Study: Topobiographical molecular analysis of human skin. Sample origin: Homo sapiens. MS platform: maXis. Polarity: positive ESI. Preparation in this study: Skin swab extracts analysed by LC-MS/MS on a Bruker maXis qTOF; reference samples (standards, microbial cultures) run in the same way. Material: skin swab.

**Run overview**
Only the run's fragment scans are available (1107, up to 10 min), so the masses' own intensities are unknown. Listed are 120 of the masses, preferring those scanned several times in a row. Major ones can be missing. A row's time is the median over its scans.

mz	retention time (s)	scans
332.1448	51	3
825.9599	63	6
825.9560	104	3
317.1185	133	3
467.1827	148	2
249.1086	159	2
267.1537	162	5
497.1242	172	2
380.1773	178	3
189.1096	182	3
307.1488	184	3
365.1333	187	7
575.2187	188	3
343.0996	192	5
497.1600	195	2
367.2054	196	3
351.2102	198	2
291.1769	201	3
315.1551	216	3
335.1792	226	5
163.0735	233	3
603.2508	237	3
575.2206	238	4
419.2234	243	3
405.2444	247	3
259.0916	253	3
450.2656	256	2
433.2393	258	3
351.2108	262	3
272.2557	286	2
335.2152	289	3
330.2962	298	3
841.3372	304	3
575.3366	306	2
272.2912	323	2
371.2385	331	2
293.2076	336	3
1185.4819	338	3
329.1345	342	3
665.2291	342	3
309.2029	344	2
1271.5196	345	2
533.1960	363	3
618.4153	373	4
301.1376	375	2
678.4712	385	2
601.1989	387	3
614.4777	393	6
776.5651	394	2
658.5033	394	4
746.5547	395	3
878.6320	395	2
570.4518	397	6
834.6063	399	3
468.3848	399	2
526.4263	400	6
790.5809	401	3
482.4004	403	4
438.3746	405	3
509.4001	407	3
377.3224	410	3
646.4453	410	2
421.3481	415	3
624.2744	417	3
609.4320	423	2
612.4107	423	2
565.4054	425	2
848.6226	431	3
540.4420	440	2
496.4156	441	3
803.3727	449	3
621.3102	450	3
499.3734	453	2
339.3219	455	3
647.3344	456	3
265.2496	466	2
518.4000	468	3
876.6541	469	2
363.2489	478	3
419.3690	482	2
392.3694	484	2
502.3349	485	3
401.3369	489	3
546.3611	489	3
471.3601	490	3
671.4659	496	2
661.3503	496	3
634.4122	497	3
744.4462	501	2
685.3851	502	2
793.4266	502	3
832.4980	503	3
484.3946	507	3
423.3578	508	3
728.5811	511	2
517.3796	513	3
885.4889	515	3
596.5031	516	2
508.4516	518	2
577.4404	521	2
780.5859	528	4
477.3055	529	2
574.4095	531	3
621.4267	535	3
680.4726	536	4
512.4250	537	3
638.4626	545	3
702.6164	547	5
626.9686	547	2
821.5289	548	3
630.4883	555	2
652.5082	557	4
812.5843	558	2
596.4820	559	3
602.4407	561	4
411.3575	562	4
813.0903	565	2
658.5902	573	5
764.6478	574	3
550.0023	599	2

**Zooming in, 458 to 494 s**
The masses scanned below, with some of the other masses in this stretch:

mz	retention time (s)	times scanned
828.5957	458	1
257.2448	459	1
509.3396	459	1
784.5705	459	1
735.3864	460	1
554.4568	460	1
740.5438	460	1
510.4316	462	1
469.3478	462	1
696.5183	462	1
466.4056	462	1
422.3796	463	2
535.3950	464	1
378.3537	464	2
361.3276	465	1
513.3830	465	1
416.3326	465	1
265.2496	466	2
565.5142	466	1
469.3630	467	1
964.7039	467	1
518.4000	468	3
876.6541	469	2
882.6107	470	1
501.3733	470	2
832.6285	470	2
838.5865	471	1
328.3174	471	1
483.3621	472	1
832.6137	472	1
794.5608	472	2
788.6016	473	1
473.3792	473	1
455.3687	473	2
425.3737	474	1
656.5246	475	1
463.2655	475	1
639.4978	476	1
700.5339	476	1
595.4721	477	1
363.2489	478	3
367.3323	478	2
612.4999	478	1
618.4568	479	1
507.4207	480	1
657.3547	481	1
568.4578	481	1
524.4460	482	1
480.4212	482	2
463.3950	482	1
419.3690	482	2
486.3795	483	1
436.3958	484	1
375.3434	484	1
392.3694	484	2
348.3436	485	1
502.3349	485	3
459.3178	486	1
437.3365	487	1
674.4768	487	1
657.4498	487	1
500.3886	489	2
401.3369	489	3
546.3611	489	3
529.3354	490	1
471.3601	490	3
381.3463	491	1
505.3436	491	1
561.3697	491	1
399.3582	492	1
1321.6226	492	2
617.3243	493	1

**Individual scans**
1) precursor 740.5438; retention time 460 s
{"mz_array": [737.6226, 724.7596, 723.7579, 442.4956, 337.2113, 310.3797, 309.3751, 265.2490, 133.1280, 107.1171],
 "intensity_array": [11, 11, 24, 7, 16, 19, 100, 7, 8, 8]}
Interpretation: Tentative composition C38H78NO12+. A better scan would help confirm this. Some main peaks are unassigned, so the spectrum may be mixed.

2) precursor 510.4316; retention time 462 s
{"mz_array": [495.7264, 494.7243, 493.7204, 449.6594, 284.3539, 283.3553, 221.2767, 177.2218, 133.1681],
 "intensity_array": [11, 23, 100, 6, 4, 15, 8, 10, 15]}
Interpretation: Tentative composition C27H60NO7+. A better scan would help confirm this. Some main peaks are unassigned, so the spectrum may be mixed.

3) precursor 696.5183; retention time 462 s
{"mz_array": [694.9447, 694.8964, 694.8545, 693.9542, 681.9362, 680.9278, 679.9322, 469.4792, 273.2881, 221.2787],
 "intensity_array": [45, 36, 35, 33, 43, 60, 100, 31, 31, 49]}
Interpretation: Tentative composition C36H74NO11+. A better scan would help confirm this.

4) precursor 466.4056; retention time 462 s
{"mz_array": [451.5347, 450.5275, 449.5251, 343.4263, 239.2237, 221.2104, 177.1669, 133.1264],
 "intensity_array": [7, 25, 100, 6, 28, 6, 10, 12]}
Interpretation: Tentative composition C25H56NO6+. A better scan would help confirm this. Some main peaks are unassigned, so the spectrum may be mixed.

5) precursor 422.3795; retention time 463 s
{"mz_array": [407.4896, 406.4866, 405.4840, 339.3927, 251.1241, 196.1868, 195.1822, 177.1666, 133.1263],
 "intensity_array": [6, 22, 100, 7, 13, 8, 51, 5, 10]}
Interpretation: Composition C23H52NO5+; not identified further. A better scan would help confirm this. Some main peaks are unassigned, so the spectrum may be mixed.

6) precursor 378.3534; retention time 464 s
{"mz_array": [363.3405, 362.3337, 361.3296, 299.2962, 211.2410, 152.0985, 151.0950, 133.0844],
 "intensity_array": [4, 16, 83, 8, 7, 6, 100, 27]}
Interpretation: Likely formula C21H44O4 ([M+NH4]+, ion C21H48NO4+). A better scan would help confirm this.
Chance of each structure for C21H44O4 [M+NH4]+: 2-[2-(2-pentadecoxyethoxy)ethoxy]ethanol, CCCCCCCCCCCCCCCOCCOCCOCCO (0.17); CC(C)CCCCCCCCCCCCOCCOCCOCCO (in silico) (0.03); something else (0.80)
Fragment ions: m/z 361.3296 C21H45O4+ (NH3 lost); m/z 299.2962 C19H39O2+; m/z 151.0950 C6H15O4+

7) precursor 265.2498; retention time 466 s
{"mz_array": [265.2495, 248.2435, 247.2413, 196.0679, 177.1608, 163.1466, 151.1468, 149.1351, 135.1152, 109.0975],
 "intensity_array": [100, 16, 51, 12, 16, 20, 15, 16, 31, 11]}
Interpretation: Composition C18H33O+; not identified further. A better scan would help confirm this.
Fragment ions: m/z 265.2495 precursor; m/z 247.2413 C18H31+ (H2O lost); m/z 177.1608 C13H21+ (C5H12O lost); m/z 163.1466 C12H19+; m/z 151.1468 C11H19+; m/z 135.1152 C10H15+

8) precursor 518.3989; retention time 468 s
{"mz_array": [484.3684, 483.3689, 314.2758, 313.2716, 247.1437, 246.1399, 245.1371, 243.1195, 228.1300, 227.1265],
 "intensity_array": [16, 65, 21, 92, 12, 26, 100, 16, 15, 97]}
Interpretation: Tentative composition C28H56NO7+.
Fragment ions: m/z 483.3689 C28H51O6+ (H2O + NH3 lost); m/z 313.2716 C19H37O3+; m/z 245.1371 C12H21O5+; m/z 243.1195 C12H19O5+; m/z 227.1265 C12H19O4+

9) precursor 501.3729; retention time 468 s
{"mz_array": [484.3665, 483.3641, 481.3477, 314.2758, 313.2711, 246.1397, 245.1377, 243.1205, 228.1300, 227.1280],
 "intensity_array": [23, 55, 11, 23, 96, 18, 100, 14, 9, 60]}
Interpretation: Tentative composition C28H53O7+.
Fragment ions: m/z 483.3641 C28H51O6+ (H2O lost); m/z 313.2711 C19H37O3+; m/z 245.1377 C12H21O5+; m/z 243.1205 C12H19O5+; m/z 227.1280 C12H19O4+

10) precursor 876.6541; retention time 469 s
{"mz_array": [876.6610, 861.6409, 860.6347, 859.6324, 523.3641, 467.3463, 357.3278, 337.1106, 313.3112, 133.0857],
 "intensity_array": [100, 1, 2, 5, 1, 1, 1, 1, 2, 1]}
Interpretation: Composition C44H94NO15+; not identified further. A better scan would help confirm this.
Fragment ions: m/z 876.6610 precursor; m/z 859.6324 C44H91O15+ (NH3 lost); m/z 467.3463 C31H47O3+; m/z 337.1106 C13H21O10+; m/z 313.3112 C20H41O2+; m/z 133.0857 C6H13O3+

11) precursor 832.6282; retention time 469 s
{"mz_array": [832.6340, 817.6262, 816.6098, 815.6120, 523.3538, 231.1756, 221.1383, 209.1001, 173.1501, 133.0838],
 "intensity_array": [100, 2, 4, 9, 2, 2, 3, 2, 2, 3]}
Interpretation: Tentatively CCCCCCCCCCCCCCCCOCCOCCOCCOCCOCCOCCOCCOCCOCCOCCOCCOCCOCCO or a related isomer (C42H86O14, [M+NH4]+). Class: Organooxygen compounds. A better scan would help confirm this.
Fragment ions: m/z 832.6340 precursor; m/z 815.6120 C42H87O14+ (NH3 lost); m/z 231.1756 C16H23O+; m/z 221.1383 C10H21O5+; m/z 209.1001 C8H17O6+; m/z 133.0838 C6H13O3+

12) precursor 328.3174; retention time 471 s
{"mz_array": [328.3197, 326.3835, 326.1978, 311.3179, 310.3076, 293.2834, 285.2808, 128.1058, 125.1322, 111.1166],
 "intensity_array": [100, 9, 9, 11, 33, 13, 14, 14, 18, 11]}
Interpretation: Tentative composition C20H42NO2+.
Fragment ions: m/z 328.3197 precursor; m/z 310.3076 C20H40NO+ (H2O lost); m/z 293.2834 C20H37O+ (H2O + NH3 lost); m/z 128.1058 C7H14NO+; m/z 125.1322 C9H17+; m/z 111.1166 C8H15+

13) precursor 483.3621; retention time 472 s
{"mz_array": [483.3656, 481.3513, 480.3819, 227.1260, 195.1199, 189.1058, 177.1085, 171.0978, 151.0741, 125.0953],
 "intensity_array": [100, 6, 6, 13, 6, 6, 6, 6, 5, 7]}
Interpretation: Composition C28H51O6+; not identified further. Possibly formed in the source.

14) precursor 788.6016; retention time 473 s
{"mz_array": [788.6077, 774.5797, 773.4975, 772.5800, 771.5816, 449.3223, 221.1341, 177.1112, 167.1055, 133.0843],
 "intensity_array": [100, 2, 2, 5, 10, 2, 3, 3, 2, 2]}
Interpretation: Tentative composition C40H86NO13+. A better scan would help confirm this.

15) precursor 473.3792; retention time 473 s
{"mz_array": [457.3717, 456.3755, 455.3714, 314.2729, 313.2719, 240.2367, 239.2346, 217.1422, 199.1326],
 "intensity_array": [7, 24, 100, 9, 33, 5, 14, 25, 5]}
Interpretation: Tentative composition C27H53O6+.
Fragment ions: m/z 455.3714 C27H51O5+ (H2O lost); m/z 313.2719 C19H37O3+; m/z 239.2346 C16H31O+; m/z 217.1422 C11H21O4+; m/z 199.1326 C11H19O3+

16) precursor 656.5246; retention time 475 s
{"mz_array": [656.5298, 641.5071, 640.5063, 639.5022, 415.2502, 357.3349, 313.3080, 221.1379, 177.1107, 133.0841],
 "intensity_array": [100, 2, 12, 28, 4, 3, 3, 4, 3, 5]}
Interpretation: Likely formula C34H70O10 ([M+NH4]+, ion C34H74NO10+). Class: Organooxygen compounds.
Chance of each structure for C34H70O10 [M+NH4]+: CCCCCCCCCCCCCCCCOCCOCCOCCOCCOCCOCCOCCOCCOCCO (0.51); something else (0.49)
Fragment ions: m/z 656.5298 precursor; m/z 639.5022 C34H71O10+ (NH3 lost); m/z 415.2502 C18H39O10+; m/z 357.3349 C22H45O3+; m/z 313.3080 C20H41O2+

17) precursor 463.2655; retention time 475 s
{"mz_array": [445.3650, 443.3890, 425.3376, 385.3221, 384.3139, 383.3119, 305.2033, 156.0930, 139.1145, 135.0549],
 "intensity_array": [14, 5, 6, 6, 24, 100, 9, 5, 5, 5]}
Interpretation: Tentative composition C21H44NaO7S+. A better scan would help confirm this.
Chance of each structure for C21H44O7S [M+Na]+: 2-[2-(2-pentadecoxyethoxy)ethoxy]ethyl hydrogen sulfate, CCCCCCCCCCCCCCCOCCOCCOCCOS(=O)(=O)O (0.34); something else (0.66)
Fragment ions: m/z 383.3119 C21H44NaO4+ (SO3 lost)

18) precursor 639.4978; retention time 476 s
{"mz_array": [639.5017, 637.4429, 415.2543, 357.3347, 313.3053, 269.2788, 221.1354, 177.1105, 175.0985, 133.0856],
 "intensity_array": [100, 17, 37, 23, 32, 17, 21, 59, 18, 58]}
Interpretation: Comes out with scan 16, and the two masses fit one molecule, C34H70O10, as [M+NH4]+ there and [M+H]+ here. So this ion is probably C34H71O10+.
Chance of each structure for C34H70O10 [M+H]+: CCCCCCCCCCCCCCCCOCCOCCOCCOCCOCCOCCOCCOCCOCCO (0.32); something else (0.68)
Fragment ions: m/z 639.5017 precursor; m/z 415.2543 C18H39O10+; m/z 357.3347 C22H45O3+; m/z 313.3053 C20H41O2+

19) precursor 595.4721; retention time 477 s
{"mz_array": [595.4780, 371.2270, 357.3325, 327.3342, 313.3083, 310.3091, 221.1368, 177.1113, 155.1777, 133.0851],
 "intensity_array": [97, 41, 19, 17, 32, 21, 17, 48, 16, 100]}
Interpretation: Tentative composition C32H67O9+.
Chance of each structure for C32H66O9 [M+H]+: CCCCCCCCCCCCCCCCOCCOCCOCCOCCOCCOCCOCCOCCO (0.40); something else (0.60)
Fragment ions: m/z 595.4780 precursor; m/z 371.2270 C16H35O9+; m/z 357.3325 C22H45O3+; m/z 313.3083 C20H41O2+; m/z 155.1777 C11H23+

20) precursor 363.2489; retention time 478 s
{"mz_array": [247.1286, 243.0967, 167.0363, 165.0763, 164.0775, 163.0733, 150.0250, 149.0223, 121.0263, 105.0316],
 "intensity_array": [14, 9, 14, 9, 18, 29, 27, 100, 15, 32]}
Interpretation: Tentative composition C22H35O4+. A better scan would help confirm this.
Chance of each structure for C22H34O4 [M+H]+: Diheptyl phthalate, CCCCCCCOC(=O)c1ccccc1C(=O)OCCCCCCC (0.21); bis(5-methylhexan-3-yl) benzene-1,2-dicarboxylate, CCC(CC(C)C)OC(=O)c1ccccc1C(=O)OC(CC)CC(C)C (0.05); diheptan-2-yl benzene-1,2-dicarboxylate, CCCCCC(C)OC(=O)c1ccccc1C(=O)OC(C)CCCCC (0.03); diheptan-4-yl benzene-1,2-dicarboxylate, CCCC(CCC)OC(=O)c1ccccc1C(=O)OC(CCC)CCC (0.03); bis(5-methylhexan-2-yl) benzene-1,2-dicarboxylate, CC(C)CCC(C)OC(=O)c1ccccc1C(=O)OC(C)CCC(C)C (0.03); something else (0.65)
Fragment ions: m/z 247.1286 C15H19O3+; m/z 163.0733 C10H11O2+; m/z 149.0223 C8H5O3+; m/z 121.0263 C7H5O2+; m/z 105.0316 C7H5O+

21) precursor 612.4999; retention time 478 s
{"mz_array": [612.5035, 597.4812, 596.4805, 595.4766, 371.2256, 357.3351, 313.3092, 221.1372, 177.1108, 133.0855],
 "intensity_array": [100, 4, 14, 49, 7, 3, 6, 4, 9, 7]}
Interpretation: Tentatively CCCCCCCCCCCCCCCCOCCOCCOCCOCCOCCOCCOCCOCCO or a related isomer (C32H66O9, [M+NH4]+).
Fragment ions: m/z 612.5035 precursor; m/z 595.4766 C32H67O9+ (NH3 lost); m/z 371.2256 C16H35O9+; m/z 313.3092 C20H41O2+

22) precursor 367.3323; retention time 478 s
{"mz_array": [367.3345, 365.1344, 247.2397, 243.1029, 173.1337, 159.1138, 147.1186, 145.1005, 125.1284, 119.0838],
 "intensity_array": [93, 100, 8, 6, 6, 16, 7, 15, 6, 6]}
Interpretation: Tentative composition C27H43+. A better scan would help confirm this.

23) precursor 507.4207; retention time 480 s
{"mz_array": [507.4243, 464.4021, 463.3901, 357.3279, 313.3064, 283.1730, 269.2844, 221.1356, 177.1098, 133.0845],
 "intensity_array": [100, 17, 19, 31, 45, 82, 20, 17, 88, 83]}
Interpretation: Tentative composition C28H59O7+. Another ion of the same compound would help confirm this.
Fragment ions: m/z 507.4243 precursor; m/z 313.3064 C20H41O2+; m/z 283.1730 C12H27O7+; m/z 269.2844 C18H37O+

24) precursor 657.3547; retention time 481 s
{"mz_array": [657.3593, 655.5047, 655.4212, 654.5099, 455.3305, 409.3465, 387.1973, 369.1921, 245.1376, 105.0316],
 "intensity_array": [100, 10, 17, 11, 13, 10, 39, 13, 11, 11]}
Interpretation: Likely formula C35H54O10 ([M+Na]+, ion C35H54NaO10+). Class: Benzene and substituted derivatives. Another ion of the same compound would help confirm this.
Fragment ions: m/z 657.3593 precursor; m/z 369.1921 C19H29O7+; m/z 245.1376 C12H21O5+

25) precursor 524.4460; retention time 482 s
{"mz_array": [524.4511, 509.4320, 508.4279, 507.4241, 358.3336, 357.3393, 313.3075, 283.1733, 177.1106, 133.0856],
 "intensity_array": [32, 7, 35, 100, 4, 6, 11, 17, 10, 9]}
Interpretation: Tentatively CCCCCCCCCCCCCCCCOCCOCCOCCOCCOCCOCCO or a related isomer (C28H58O7, [M+NH4]+). Class: Organooxygen compounds.
Fragment ions: m/z 524.4511 precursor; m/z 507.4241 C28H59O7+ (NH3 lost); m/z 283.1733 C12H27O7+

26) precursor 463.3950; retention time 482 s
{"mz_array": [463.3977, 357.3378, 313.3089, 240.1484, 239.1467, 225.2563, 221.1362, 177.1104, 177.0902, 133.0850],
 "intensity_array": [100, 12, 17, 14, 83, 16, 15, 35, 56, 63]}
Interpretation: Tentative composition C26H55O6+. A better scan would help confirm this.
Chance of each structure for C26H54O6 [M+H]+: 2-[2-[2-[2-(2-hexadecoxyethoxy)ethoxy]ethoxy]ethoxy]ethanol, CCCCCCCCCCCCCCCCOCCOCCOCCOCCOCCO (0.24); something else (0.76)
Fragment ions: m/z 463.3977 precursor; m/z 357.3378 C22H45O3+; m/z 313.3089 C20H41O2+; m/z 239.1467 C10H23O6+; m/z 225.2563 C16H33+

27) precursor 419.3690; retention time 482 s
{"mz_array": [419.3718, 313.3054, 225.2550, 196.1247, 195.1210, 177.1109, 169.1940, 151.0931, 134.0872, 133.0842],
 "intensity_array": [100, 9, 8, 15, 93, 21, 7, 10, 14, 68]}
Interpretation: Tentatively 2-[2-[2-(2-hexadecoxyethoxy)ethoxy]ethoxy]ethanol, CCCCCCCCCCCCCCCCOCCOCCOCCOCCO or a related isomer (C24H50O5, [M+H]+). Class: Organooxygen compounds.
Fragment ions: m/z 419.3718 precursor; m/z 313.3054 C20H41O2+; m/z 225.2550 C16H33+; m/z 195.1210 C8H19O5+; m/z 169.1940 C12H25+

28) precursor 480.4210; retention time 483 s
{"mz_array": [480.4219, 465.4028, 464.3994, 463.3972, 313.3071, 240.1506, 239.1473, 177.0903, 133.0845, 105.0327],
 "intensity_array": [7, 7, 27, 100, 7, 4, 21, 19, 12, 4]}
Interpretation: Likely formula C26H54O6 ([M+NH4]+, ion C26H58NO6+).
Chance of each structure for C26H54O6 [M+NH4]+: 2-[2-[2-[2-(2-hexadecoxyethoxy)ethoxy]ethoxy]ethoxy]ethanol, CCCCCCCCCCCCCCCCOCCOCCOCCOCCOCCO (0.50); something else (0.50)
Fragment ions: m/z 480.4219 precursor; m/z 463.3972 C26H55O6+ (NH3 lost); m/z 239.1473 C10H23O6+; m/z 105.0327 C7H5O+

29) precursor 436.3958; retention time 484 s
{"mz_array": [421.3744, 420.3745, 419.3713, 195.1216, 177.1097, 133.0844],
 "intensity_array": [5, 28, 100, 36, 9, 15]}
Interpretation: Appears at about the same time as scan 27, and together they fit one molecule, C24H50O5, as [M+H]+ there and [M+NH4]+ here. Tentatively 2-[2-[2-(2-hexadecoxyethoxy)ethoxy]ethoxy]ethanol, CCCCCCCCCCCCCCCCOCCOCCOCCOCCO or a related isomer (C24H50O5, [M+NH4]+). Class: Organooxygen compounds.
Fragment ions: m/z 419.3713 C24H51O5+ (NH3 lost); m/z 195.1216 C8H19O5+

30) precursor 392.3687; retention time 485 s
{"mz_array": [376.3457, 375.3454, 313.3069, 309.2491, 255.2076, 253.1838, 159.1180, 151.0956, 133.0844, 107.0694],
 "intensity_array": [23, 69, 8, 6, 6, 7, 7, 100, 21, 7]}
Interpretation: Tentative composition C22H50NO4+. A better scan would help confirm this.
Chance of each structure for C22H46O4 [M+NH4]+: 2-[2-(2-hexadecoxyethoxy)ethoxy]ethanol, CCCCCCCCCCCCCCCCOCCOCCOCCO (0.24); something else (0.76)
Fragment ions: m/z 375.3454 C22H47O4+ (NH3 lost); m/z 313.3069 C20H41O2+; m/z 151.0956 C6H15O4+; m/z 107.0694 C4H11O3+

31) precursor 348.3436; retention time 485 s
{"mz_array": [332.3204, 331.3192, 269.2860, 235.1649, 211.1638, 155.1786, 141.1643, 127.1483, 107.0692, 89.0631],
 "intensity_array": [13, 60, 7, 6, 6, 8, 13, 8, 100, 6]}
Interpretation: Likely formula C20H42O3 ([M+NH4]+, ion C20H46NO3+). A better scan would help confirm this.
Chance of each structure for C20H42O3 [M+NH4]+: 2-(2-hexadecoxyethoxy)ethanol, CCCCCCCCCCCCCCCCOCCOCCO (0.28); something else (0.72)
Fragment ions: m/z 331.3192 C20H43O3+ (NH3 lost); m/z 155.1786 C11H23+; m/z 141.1643 C10H21+; m/z 127.1483 C9H19+; m/z 107.0692 C4H11O3+

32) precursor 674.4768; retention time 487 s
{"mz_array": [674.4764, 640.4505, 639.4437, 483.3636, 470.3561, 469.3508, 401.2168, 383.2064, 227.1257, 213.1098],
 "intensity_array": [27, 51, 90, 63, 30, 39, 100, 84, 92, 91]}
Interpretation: Tentative composition C36H68NO10+.
Fragment ions: m/z 674.4764 precursor; m/z 639.4437 C36H63O9+ (H2O + NH3 lost); m/z 483.3636 C28H51O6+; m/z 469.3508 C27H49O6+; m/z 401.2168 C20H33O8+; m/z 227.1257 C12H19O4+; m/z 213.1098 C11H17O4+

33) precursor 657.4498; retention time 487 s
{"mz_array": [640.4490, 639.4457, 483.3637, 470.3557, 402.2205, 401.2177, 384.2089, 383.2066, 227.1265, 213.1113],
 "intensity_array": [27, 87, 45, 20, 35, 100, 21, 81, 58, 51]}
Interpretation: Tentative composition C36H65O10+.
Fragment ions: m/z 639.4457 C36H63O9+ (H2O lost); m/z 483.3637 C28H51O6+; m/z 401.2177 C20H33O8+; m/z 383.2066 C20H31O7+; m/z 227.1265 C12H19O4+; m/z 213.1113 C11H17O4+

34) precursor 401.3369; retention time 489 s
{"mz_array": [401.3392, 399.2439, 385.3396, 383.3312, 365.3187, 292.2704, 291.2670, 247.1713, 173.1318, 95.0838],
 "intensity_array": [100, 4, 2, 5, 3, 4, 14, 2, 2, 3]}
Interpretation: Tentative composition C27H45O2+. A better scan would help confirm this.
Chance of each structure for C27H44O2 [M+H]+: alfacalcidol, C=C1C(=CC=C2CCCC3(C)C2CCC3C(C)CCCC(C)C)CC(O)CC1O (0.23); cholesta-5,7-dien-3beta,25-diol, CC(CCCC(C)(C)O)C1CCC2C3=CC=C4CC(O)CCC4(C)C3CCC21C (0.04); 25-epoxycholesterol, CC(CCC1OC1(C)C)C1CCC2C3CC=C4CC(O)CCC4(C)C3CCC12C (0.03); something else (0.70)
Fragment ions: m/z 401.3392 precursor; m/z 383.3312 C27H43O+ (H2O lost); m/z 365.3187 C27H41+ (2 H2O lost); m/z 291.2670 C20H35O+; m/z 173.1318 C13H17+; m/z 95.0838 C7H11+

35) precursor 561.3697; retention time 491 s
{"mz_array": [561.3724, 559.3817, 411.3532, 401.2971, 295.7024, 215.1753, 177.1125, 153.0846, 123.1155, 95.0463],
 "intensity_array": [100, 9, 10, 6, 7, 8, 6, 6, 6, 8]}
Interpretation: Tentative composition C31H54NaO7+. Another ion of the same compound would help confirm this.
Fragment ions: m/z 561.3724 precursor; m/z 411.3532 C27H48NaO+; m/z 401.2971 C24H42NaO3+; m/z 95.0463 C4H8NaO+

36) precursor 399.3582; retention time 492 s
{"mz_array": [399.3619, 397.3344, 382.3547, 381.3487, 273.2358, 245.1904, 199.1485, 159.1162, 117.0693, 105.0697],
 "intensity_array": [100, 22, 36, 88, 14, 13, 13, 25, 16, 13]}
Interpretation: Tentative composition C28H47O+. A better scan would help confirm this.
Chance of each structure for C28H46O [M+H]+: Dihydrotachysterol, CC1CCC(O)CC1=CC=C1CCCC2(C)C1CCC2C(C)C=CC(C)C(C)C (0.23); Brassicasterol, CC(C)C(C)C=CC(C)C1CCC2C3CC=C4CC(O)CCC4(C)C3CCC12C (0.09); campesta-7,22E-dien-3beta-ol, CC(C)C(C)C=CC(C)C1CCC2C3=CCC4CC(O)CCC4(C)C3CCC21C (0.07); something else (0.61)
Fragment ions: m/z 399.3619 precursor; m/z 381.3487 C28H45+ (H2O lost); m/z 245.1904 C17H25O+; m/z 199.1485 C15H19+; m/z 159.1162 C12H15+; m/z 117.0693 C9H9+; m/z 105.0697 C8H9+

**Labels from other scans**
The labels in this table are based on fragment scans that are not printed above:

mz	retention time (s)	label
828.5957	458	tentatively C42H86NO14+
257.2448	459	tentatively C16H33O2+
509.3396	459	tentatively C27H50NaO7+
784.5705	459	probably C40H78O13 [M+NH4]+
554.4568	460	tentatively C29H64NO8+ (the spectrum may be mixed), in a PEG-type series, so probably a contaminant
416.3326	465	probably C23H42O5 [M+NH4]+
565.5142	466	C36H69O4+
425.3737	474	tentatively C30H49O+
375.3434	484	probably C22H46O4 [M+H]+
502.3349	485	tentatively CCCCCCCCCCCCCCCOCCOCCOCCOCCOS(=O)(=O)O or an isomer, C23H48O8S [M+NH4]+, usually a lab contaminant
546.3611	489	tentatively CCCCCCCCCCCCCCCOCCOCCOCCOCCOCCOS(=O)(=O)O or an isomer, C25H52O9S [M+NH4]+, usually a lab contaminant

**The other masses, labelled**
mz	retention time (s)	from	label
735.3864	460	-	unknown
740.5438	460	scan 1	tentatively C38H78NO12+ (the spectrum may be mixed)
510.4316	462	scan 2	tentatively C27H60NO7+ (the spectrum may be mixed), in a PEG-type series, so probably a contaminant
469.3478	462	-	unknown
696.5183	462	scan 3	tentatively C36H74NO11+
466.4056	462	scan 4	tentatively C25H56NO6+ (the spectrum may be mixed), in a PEG-type series, so probably a contaminant
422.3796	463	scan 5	probably C23H52NO5+ (the spectrum may be mixed), in a PEG-type series, so probably a contaminant
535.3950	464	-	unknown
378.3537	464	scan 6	probably C21H44O4 [M+NH4]+, in a PEG-type series, so probably a contaminant
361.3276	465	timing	probably [M+H]+ of the molecule that gives 378.3537 (C21H44O4), in a PEG-type series, so probably a contaminant
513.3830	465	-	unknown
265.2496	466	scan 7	probably C18H33O+
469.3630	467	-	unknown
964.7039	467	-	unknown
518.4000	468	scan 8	tentatively C28H56NO7+
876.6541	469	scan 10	probably C44H94NO15+
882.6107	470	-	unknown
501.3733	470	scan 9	tentatively C28H53O7+
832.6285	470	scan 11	tentatively CCCCCCCCCCCCCCCCOCCOCCOCCOCCOCCOCCOCCOCCOCCOCCOCCOCCOCCO or an isomer, C42H86O14 [M+NH4]+, usually a lab contaminant
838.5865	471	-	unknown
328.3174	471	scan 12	tentatively C20H42NO2+
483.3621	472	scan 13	probably C28H51O6+
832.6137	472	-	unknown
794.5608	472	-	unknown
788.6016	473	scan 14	tentatively C40H86NO13+
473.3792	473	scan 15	tentatively C27H53O6+
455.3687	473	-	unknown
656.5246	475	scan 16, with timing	probably [M+NH4]+ of the molecule that gives 639.4978 (C34H70O10)
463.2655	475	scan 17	tentatively C21H44NaO7S+
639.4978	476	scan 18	probably C34H70O10 [M+H]+
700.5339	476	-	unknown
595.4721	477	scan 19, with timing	probably [M+H]+ of the molecule that gives 612.4999 (tentatively CCCCCCCCCCCCCCCCOCCOCCOCCOCCOCCOCCOCCOCCO or an isomer), usually a lab contaminant
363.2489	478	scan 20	tentatively C22H35O4+
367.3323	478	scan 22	tentatively C27H43+
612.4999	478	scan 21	tentatively CCCCCCCCCCCCCCCCOCCOCCOCCOCCOCCOCCOCCOCCO or an isomer, C32H66O9 [M+NH4]+, usually a lab contaminant
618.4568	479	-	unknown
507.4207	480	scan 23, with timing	probably [M+H]+ of the molecule that gives 524.4460 (tentatively CCCCCCCCCCCCCCCCOCCOCCOCCOCCOCCOCCO or an isomer), usually a lab contaminant
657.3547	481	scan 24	probably C35H54O10 [M+Na]+
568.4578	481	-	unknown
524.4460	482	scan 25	tentatively CCCCCCCCCCCCCCCCOCCOCCOCCOCCOCCOCCO or an isomer, C28H58O7 [M+NH4]+, usually a lab contaminant
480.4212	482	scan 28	probably C26H54O6 [M+NH4]+, in a PEG-type series, so probably a contaminant
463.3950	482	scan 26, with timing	probably [M+H]+ of the molecule that gives 480.4212 (C26H54O6), in a PEG-type series, so probably a contaminant
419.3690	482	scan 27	tentatively 2-[2-[2-(2-hexadecoxyethoxy)ethoxy]ethoxy]ethanol or an isomer, C24H50O5 [M+H]+, usually a lab contaminant
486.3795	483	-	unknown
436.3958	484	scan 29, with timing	probably [M+NH4]+ of the molecule that gives 419.3690 (C24H50O5), usually a lab contaminant
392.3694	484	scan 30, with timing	probably [M+NH4]+ of the molecule that gives 375.3434 (C22H46O4)
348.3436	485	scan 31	probably C20H42O3 [M+NH4]+, in a PEG-type series, so probably a contaminant
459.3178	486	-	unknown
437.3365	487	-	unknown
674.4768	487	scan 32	tentatively C36H68NO10+
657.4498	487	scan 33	tentatively C36H65O10+
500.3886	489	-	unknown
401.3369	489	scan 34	tentatively C27H45O2+
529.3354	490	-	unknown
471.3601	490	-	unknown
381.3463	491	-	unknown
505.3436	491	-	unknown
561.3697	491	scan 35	tentatively C31H54NaO7+
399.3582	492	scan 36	tentatively C28H47O+
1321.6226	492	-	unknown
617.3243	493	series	likely a PEG-type polymer or detergent, one of a series 44.026 Da apart in neutral mass

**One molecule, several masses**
- At 464 s, 2 masses probably come from one molecule, C21H44O4, in a PEG-type series, so probably a contaminant: 378.3537 [M+NH4]+ and 361.3276 [M+H]+.
- At 476 s, 2 masses probably come from one molecule, C34H70O10: 639.4978 [M+H]+ and 656.5246 [M+NH4]+.
- At 478 s, 2 masses probably come from one molecule, tentatively CCCCCCCCCCCCCCCCOCCOCCOCCOCCOCCOCCOCCOCCO or an isomer (C32H66O9), usually a lab contaminant: 612.4999 [M+NH4]+ and 595.4721 [M+H]+.
- At 482 s, 2 masses probably come from one molecule, tentatively CCCCCCCCCCCCCCCCOCCOCCOCCOCCOCCOCCO or an isomer (C28H58O7), usually a lab contaminant: 524.4460 [M+NH4]+ and 507.4207 [M+H]+.
- At 482 s, 2 masses probably come from one molecule, C26H54O6, in a PEG-type series, so probably a contaminant: 480.4212 [M+NH4]+ and 463.3950 [M+H]+.
- At 482 s, 2 masses probably come from one molecule, tentatively 2-[2-[2-(2-hexadecoxyethoxy)ethoxy]ethoxy]ethanol or an isomer (C24H50O5), usually a lab contaminant: 419.3690 [M+H]+ and 436.3958 [M+NH4]+.
- At 484 s, 2 masses probably come from one molecule, C22H46O4: 375.3434 [M+H]+ and 392.3694 [M+NH4]+.